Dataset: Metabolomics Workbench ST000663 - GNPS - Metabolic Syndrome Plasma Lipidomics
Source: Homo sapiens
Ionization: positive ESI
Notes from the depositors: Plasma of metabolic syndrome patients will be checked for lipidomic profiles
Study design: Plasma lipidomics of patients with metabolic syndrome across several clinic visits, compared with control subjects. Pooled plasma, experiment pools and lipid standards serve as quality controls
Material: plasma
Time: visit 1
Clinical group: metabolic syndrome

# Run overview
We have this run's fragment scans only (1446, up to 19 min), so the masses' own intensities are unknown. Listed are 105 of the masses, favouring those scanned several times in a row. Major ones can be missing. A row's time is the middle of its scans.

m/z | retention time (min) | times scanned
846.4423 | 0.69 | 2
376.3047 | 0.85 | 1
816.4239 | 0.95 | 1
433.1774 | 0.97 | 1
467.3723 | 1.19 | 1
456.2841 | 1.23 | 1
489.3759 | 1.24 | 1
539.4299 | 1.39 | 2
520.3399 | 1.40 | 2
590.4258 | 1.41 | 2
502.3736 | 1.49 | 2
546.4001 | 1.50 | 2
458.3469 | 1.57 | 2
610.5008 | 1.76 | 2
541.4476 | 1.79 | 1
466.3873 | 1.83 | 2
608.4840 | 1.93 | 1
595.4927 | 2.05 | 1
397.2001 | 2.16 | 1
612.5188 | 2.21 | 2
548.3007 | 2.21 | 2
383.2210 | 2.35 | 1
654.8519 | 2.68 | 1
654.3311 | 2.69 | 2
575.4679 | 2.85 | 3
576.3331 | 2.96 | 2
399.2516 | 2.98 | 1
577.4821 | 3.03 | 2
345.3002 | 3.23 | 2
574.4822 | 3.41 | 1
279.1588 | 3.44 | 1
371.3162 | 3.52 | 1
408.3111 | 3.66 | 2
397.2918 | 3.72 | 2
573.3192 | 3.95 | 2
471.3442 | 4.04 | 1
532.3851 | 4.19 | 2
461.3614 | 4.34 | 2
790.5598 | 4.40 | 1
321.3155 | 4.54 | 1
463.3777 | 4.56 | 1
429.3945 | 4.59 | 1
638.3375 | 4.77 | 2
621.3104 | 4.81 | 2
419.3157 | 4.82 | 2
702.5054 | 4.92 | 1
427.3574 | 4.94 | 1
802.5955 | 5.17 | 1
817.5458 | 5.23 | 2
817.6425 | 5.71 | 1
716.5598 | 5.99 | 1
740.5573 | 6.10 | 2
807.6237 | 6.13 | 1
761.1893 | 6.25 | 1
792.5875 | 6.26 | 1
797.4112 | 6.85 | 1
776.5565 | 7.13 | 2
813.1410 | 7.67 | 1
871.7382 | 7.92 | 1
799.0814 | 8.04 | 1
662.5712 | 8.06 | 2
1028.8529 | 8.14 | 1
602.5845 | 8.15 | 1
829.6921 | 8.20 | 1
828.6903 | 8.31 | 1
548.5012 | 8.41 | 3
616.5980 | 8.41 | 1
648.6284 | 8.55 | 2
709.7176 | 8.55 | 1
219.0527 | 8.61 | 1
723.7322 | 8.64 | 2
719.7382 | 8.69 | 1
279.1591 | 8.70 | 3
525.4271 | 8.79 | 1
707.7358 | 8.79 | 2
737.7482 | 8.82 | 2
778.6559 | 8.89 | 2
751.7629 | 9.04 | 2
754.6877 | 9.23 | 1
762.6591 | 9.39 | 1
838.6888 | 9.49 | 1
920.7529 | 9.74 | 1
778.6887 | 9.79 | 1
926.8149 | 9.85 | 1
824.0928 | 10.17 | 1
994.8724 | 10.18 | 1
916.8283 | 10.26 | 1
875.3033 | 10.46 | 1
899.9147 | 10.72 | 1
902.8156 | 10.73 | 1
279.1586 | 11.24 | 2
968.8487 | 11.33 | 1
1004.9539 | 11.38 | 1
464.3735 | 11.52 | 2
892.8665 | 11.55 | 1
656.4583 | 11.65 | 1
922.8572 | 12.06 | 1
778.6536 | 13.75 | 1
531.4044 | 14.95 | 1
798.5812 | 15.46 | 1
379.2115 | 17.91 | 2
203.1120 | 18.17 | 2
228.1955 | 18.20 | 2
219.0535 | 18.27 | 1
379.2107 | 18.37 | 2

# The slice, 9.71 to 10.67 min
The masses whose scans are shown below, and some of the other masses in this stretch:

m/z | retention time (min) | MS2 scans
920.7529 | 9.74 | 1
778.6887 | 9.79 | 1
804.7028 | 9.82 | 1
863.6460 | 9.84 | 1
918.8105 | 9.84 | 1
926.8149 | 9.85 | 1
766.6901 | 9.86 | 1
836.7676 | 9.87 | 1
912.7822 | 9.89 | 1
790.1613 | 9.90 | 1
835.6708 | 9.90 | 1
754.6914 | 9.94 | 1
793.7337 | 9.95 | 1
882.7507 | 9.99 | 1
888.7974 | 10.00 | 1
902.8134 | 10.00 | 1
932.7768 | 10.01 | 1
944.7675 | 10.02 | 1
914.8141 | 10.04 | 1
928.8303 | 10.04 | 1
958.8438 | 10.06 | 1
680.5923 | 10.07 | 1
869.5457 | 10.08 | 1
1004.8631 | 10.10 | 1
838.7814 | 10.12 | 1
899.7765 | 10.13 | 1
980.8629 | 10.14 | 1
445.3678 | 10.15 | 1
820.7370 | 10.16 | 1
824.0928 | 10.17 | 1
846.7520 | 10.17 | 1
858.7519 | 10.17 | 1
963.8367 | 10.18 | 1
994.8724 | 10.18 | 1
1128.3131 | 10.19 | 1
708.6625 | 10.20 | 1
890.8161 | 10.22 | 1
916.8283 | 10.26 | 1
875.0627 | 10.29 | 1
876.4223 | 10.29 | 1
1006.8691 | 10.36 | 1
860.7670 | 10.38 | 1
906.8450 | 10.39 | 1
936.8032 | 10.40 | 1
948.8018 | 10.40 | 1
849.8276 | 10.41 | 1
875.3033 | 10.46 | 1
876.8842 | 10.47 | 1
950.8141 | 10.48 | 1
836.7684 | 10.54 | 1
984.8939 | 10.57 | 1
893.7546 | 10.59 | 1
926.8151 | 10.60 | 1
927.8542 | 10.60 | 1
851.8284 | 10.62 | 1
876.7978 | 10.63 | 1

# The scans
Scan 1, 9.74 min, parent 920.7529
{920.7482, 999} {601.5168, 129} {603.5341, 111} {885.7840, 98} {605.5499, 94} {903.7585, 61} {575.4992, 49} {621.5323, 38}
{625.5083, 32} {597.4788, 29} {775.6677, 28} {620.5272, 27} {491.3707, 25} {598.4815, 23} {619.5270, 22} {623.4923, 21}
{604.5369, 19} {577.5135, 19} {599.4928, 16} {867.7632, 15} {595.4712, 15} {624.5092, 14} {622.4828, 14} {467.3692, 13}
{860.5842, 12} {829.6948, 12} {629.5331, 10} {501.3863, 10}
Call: Ion formula probably C59H100NO6+. What was isolated is the M+2 isotope of that ion. Estimated probability 0.66.

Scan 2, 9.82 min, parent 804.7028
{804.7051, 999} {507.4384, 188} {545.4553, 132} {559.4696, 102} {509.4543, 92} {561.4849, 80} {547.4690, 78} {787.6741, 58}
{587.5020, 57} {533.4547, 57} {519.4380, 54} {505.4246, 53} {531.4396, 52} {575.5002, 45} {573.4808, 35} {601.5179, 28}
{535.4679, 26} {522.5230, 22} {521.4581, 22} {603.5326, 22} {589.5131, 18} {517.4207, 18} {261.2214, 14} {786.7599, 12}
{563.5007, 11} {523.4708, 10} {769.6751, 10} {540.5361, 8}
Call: The ion is C50H94NO6+. A better scan would help confirm this.

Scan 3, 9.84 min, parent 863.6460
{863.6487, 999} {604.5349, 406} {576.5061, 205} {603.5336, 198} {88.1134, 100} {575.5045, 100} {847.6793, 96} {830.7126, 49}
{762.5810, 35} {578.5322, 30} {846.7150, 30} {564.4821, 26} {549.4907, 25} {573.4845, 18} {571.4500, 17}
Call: Ion formula probably C53H92KO6+.
Peak formulas, by exact mass: 549.4907 C35H65O4+ | 571.4500 C35H64KO3+ | 575.5045 C37H67O4+ | 576.5061 C39H69K+• | 603.5336 C39H71O4+ | 604.5349 C41H73K+• | 863.6487 C53H92KO6+ precursor

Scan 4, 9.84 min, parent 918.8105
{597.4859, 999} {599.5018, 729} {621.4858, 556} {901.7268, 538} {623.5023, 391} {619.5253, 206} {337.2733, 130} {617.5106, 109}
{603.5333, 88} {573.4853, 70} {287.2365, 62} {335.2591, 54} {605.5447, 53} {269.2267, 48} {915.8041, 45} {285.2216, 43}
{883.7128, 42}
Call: Ion formula probably C57H108NO7+. A better scan would help confirm this. Some main peaks are unassigned, so the spectrum may be mixed.

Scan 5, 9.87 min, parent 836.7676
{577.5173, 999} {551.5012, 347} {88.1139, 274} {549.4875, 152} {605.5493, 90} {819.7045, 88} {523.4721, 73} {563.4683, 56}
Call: Ion formula probably C52H102NO6+. Estimated probability 0.79. Likely class: Glycerolipids. A better scan would help confirm this.
Peak formulas, by exact mass: 523.4721 C33H63O4+ | 549.4875 C35H65O4+ | 577.5173 C37H69O4+ | 605.5493 C39H73O4+

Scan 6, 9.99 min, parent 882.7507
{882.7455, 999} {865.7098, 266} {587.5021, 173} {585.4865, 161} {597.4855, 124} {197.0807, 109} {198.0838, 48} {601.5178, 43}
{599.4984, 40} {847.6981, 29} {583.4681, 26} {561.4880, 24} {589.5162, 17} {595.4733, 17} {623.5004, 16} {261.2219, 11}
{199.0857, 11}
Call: Level 3: TG 53:6 | C56H96O6 | [M+NH4]+. Sum composition; the individual chains are not resolved.
Peak formulas, by exact mass: 197.0807 C10H13O4+ | 261.2219 C18H29O+ | 561.4880 C36H65O4+ | 585.4865 C38H65O4+ | 587.5021 C38H67O4+ | 595.4733 C39H63O4+ | 601.5178 C39H69O4+

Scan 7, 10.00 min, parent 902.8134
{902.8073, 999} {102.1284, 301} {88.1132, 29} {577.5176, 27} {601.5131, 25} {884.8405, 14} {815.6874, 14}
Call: Low-mass fragments fit 102.1284 C6H16N+, 88.1132 C5H14N+.

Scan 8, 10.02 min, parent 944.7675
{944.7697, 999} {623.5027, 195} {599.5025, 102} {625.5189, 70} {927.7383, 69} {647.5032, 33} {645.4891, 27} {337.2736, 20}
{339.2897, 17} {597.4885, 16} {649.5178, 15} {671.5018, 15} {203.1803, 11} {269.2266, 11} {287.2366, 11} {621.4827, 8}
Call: The ion is C61H102NO6+. Estimated probability 1.00.
Peak formulas, by exact mass: 203.1803 C15H23+ | 269.2266 C20H29+ | 287.2366 C20H31O+ | 337.2736 C21H37O3+ | 339.2897 C21H39O3+ | 597.4885 C39H65O4+ | 599.5025 C39H67O4+ | 623.5027 C41H67O4+ | 625.5189 C41H69O4+ | 645.4891 C43H65O4+ | 647.5032 C43H67O4+ | 649.5178 C43H69O4+ | 671.5018 C45H67O4+ | 944.7697 C61H102NO6+ precursor

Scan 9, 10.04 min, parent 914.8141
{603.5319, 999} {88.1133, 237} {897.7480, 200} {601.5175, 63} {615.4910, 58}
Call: Ion formula probably C58H108NO6+. The call may need more than this one scan.

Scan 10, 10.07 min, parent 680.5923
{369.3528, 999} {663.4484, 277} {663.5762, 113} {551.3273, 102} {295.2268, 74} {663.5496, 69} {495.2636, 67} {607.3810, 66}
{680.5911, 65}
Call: C45H78NO3+; most likely C45H74O3 as [M+NH4]+. No structure assigned. Estimated probability 0.90. Likely class: Steroids and steroid derivatives. A better scan would help confirm this.
Peak formulas, by exact mass: 295.2268 C18H31O3+ | 369.3528 C27H45+ | 663.5762 C45H75O3+ (loss of NH3) | 680.5911 C45H78NO3+ precursor
Candidates for C45H74O3 [M+NH4]+, with the chance of each: 12% CCCCCc1oc(CCCCCCC(=O)OC2CCC3(C)C(=CCC4C3CCC3(C)C(C(C)CCCC(C)C)CCC43)C2)c(C)c1C | 9% CCCc1oc(CCCCCCCCC(=O)OC2CCC3(C)C(=CCC4C3CCC3(C)C(C(C)CCCC(C)C)CCC43)C2)c(C)c1C | 79% other

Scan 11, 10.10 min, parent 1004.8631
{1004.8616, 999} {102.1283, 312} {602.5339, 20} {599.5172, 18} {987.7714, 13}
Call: Ion formula probably C65H114NO6+. Estimated probability 0.73.
Peak formulas, by exact mass: 599.5172 C43H67O+ | 1004.8616 C65H114NO6+ precursor

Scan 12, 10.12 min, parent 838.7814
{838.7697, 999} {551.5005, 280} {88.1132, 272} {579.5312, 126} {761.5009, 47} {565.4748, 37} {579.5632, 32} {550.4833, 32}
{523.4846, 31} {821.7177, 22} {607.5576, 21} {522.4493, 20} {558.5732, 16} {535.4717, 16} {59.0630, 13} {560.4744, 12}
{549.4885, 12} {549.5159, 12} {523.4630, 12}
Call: The ion is C52H104NO6+. A better scan would help confirm this.

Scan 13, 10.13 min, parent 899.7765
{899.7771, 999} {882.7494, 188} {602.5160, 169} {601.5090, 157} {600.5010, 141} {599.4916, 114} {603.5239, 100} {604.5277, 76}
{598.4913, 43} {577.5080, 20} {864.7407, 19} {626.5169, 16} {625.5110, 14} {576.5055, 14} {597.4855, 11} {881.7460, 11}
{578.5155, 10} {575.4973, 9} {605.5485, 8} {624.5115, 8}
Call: Ion formula probably C56H103N2O6+. Another ion of the same compound would help confirm this. Estimated probability 0.87.
Peak formulas, by exact mass: 575.4973 C32H67N2O6+ | 577.5080 C36H67NO4+• | 578.5155 C36H68NO4+ | 597.4855 C34H65N2O6+ | 599.4916 C38H65NO4+• | 600.5010 C38H66NO4+ | 601.5090 C38H67NO4+• | 602.5160 C38H68NO4+ | 603.5239 C38H69NO4+• | 626.5169 C40H68NO4+ | 899.7771 C56H103N2O6+ precursor

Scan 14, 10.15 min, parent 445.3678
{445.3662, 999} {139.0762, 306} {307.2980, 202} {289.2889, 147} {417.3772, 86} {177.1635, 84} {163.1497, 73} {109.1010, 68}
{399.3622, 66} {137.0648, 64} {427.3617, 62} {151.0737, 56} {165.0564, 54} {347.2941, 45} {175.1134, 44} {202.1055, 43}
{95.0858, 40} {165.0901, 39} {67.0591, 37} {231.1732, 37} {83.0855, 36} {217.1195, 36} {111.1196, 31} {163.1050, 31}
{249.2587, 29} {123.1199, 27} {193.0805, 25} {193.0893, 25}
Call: The ion is C29H49O3+. A better scan would help confirm this.

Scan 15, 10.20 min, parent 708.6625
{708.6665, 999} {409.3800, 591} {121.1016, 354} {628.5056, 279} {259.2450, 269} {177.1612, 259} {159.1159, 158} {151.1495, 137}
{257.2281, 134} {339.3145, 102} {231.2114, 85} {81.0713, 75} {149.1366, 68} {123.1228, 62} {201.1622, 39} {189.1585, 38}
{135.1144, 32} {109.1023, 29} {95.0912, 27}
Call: Ion formula probably C48H86NO2+.

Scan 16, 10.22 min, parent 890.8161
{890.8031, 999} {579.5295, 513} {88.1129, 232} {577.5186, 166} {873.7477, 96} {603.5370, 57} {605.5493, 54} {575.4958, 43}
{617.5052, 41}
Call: The ion is C56H108NO6+.

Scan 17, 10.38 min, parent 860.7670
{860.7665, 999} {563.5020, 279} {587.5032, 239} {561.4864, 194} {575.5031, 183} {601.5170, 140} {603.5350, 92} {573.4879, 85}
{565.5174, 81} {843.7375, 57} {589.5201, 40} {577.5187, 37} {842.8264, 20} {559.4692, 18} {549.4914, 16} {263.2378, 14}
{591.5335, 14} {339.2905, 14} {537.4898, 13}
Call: The ion is C54H102NO6+. Estimated probability 1.00. Likely class: Glycerolipids.
Peak formulas, by exact mass: 263.2378 C18H31O+ | 339.2905 C21H39O3+ | 537.4898 C34H65O4+ | 549.4914 C35H65O4+ | 561.4864 C36H65O4+ | 563.5020 C36H67O4+ | 565.5174 C36H69O4+ | 573.4879 C37H65O4+ | 575.5031 C37H67O4+ | 577.5187 C37H69O4+ | 587.5032 C38H67O4+ | 589.5201 C38H69O4+ | 591.5335 C38H71O4+ | 601.5170 C39H69O4+ | 603.5350 C39H71O4+ | 860.7665 C54H102NO6+ precursor

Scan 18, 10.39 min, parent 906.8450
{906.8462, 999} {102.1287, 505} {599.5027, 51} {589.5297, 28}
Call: Ion formula probably C57H112NO6+. A better scan would help confirm this. Estimated probability 0.81.

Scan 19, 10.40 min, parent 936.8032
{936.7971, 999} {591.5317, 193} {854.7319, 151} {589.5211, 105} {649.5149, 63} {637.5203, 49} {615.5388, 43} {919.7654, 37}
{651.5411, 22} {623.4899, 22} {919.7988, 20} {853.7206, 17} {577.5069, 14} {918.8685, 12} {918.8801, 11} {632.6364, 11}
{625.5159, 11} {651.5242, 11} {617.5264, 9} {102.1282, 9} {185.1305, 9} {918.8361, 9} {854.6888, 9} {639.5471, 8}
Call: The ion is best explained as C60H106NO6+.
Peak formulas, by exact mass: 102.1282 C6H16N+ | 589.5211 C38H69O4+ | 623.4899 C40H65NO4+• | 632.6364 C42H82NO2+ | 637.5203 C42H69O4+ | 651.5411 C39H73NO6+• | 919.7988 C60H105NO5+• | 936.7971 C60H106NO6+ precursor

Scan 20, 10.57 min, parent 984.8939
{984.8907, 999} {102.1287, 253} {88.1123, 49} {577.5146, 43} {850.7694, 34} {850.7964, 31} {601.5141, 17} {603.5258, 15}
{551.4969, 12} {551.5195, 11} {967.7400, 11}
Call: Low-mass fragments fit 102.1287 C6H16N+, 88.1123 C5H14N+.

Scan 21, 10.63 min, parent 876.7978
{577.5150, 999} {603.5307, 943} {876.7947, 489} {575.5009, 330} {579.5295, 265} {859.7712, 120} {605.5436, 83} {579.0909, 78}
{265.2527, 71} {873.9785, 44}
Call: The ion is C55H106NO6+. A better scan would help confirm this.

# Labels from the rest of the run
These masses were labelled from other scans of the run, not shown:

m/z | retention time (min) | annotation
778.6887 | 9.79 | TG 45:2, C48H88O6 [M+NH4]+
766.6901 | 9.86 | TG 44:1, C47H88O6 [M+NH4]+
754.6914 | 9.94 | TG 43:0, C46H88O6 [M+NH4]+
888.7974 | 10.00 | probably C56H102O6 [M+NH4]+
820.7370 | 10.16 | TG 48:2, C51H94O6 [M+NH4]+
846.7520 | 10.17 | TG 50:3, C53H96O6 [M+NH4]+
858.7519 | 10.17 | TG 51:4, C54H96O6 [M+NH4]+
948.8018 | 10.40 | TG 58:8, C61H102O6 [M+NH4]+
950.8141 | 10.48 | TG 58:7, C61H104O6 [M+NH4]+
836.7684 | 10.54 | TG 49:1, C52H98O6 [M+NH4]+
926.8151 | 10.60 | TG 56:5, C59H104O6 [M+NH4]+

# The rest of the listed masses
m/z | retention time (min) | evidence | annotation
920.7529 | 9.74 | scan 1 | perhaps an isotope peak of C59H100NO6+
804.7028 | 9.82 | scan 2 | probably C50H94NO6+
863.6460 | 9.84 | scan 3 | tentatively C53H92KO6+
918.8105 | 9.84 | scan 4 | tentatively C57H108NO7+ (the spectrum may be mixed)
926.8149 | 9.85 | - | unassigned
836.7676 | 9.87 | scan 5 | tentatively C52H102NO6+
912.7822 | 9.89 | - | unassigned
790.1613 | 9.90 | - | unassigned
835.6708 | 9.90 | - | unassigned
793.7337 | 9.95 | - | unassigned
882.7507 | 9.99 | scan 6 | TG 53:6, C56H96O6 [M+NH4]+
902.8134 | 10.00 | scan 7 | unassigned
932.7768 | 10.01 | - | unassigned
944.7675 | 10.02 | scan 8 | C61H102NO6+
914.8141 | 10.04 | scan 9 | tentatively C58H108NO6+
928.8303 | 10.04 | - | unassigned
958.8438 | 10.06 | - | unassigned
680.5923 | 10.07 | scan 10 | probably C45H74O3 [M+NH4]+
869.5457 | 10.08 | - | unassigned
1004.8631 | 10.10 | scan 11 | tentatively C65H114NO6+
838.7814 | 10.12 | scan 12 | probably C52H104NO6+
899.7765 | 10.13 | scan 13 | tentatively C56H103N2O6+
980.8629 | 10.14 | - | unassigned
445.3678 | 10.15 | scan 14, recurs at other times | probably C29H49O3+ (perhaps background, or a peak's tail)
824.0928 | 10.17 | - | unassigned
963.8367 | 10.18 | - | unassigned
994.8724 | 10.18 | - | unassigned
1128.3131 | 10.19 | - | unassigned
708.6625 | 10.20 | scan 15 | tentatively C48H86NO2+
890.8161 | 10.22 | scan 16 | probably C56H108NO6+
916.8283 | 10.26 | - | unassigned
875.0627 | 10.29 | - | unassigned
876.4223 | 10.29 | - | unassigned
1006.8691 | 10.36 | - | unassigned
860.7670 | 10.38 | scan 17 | C54H102NO6+
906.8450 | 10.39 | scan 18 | tentatively C57H112NO6+
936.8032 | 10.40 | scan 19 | C60H106NO6+
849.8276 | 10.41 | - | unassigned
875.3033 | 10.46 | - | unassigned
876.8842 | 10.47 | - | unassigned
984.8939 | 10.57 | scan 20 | unassigned
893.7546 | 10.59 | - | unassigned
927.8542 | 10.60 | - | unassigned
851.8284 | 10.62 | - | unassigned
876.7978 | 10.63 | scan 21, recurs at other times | probably C55H106NO6+ (perhaps background, or a peak's tail)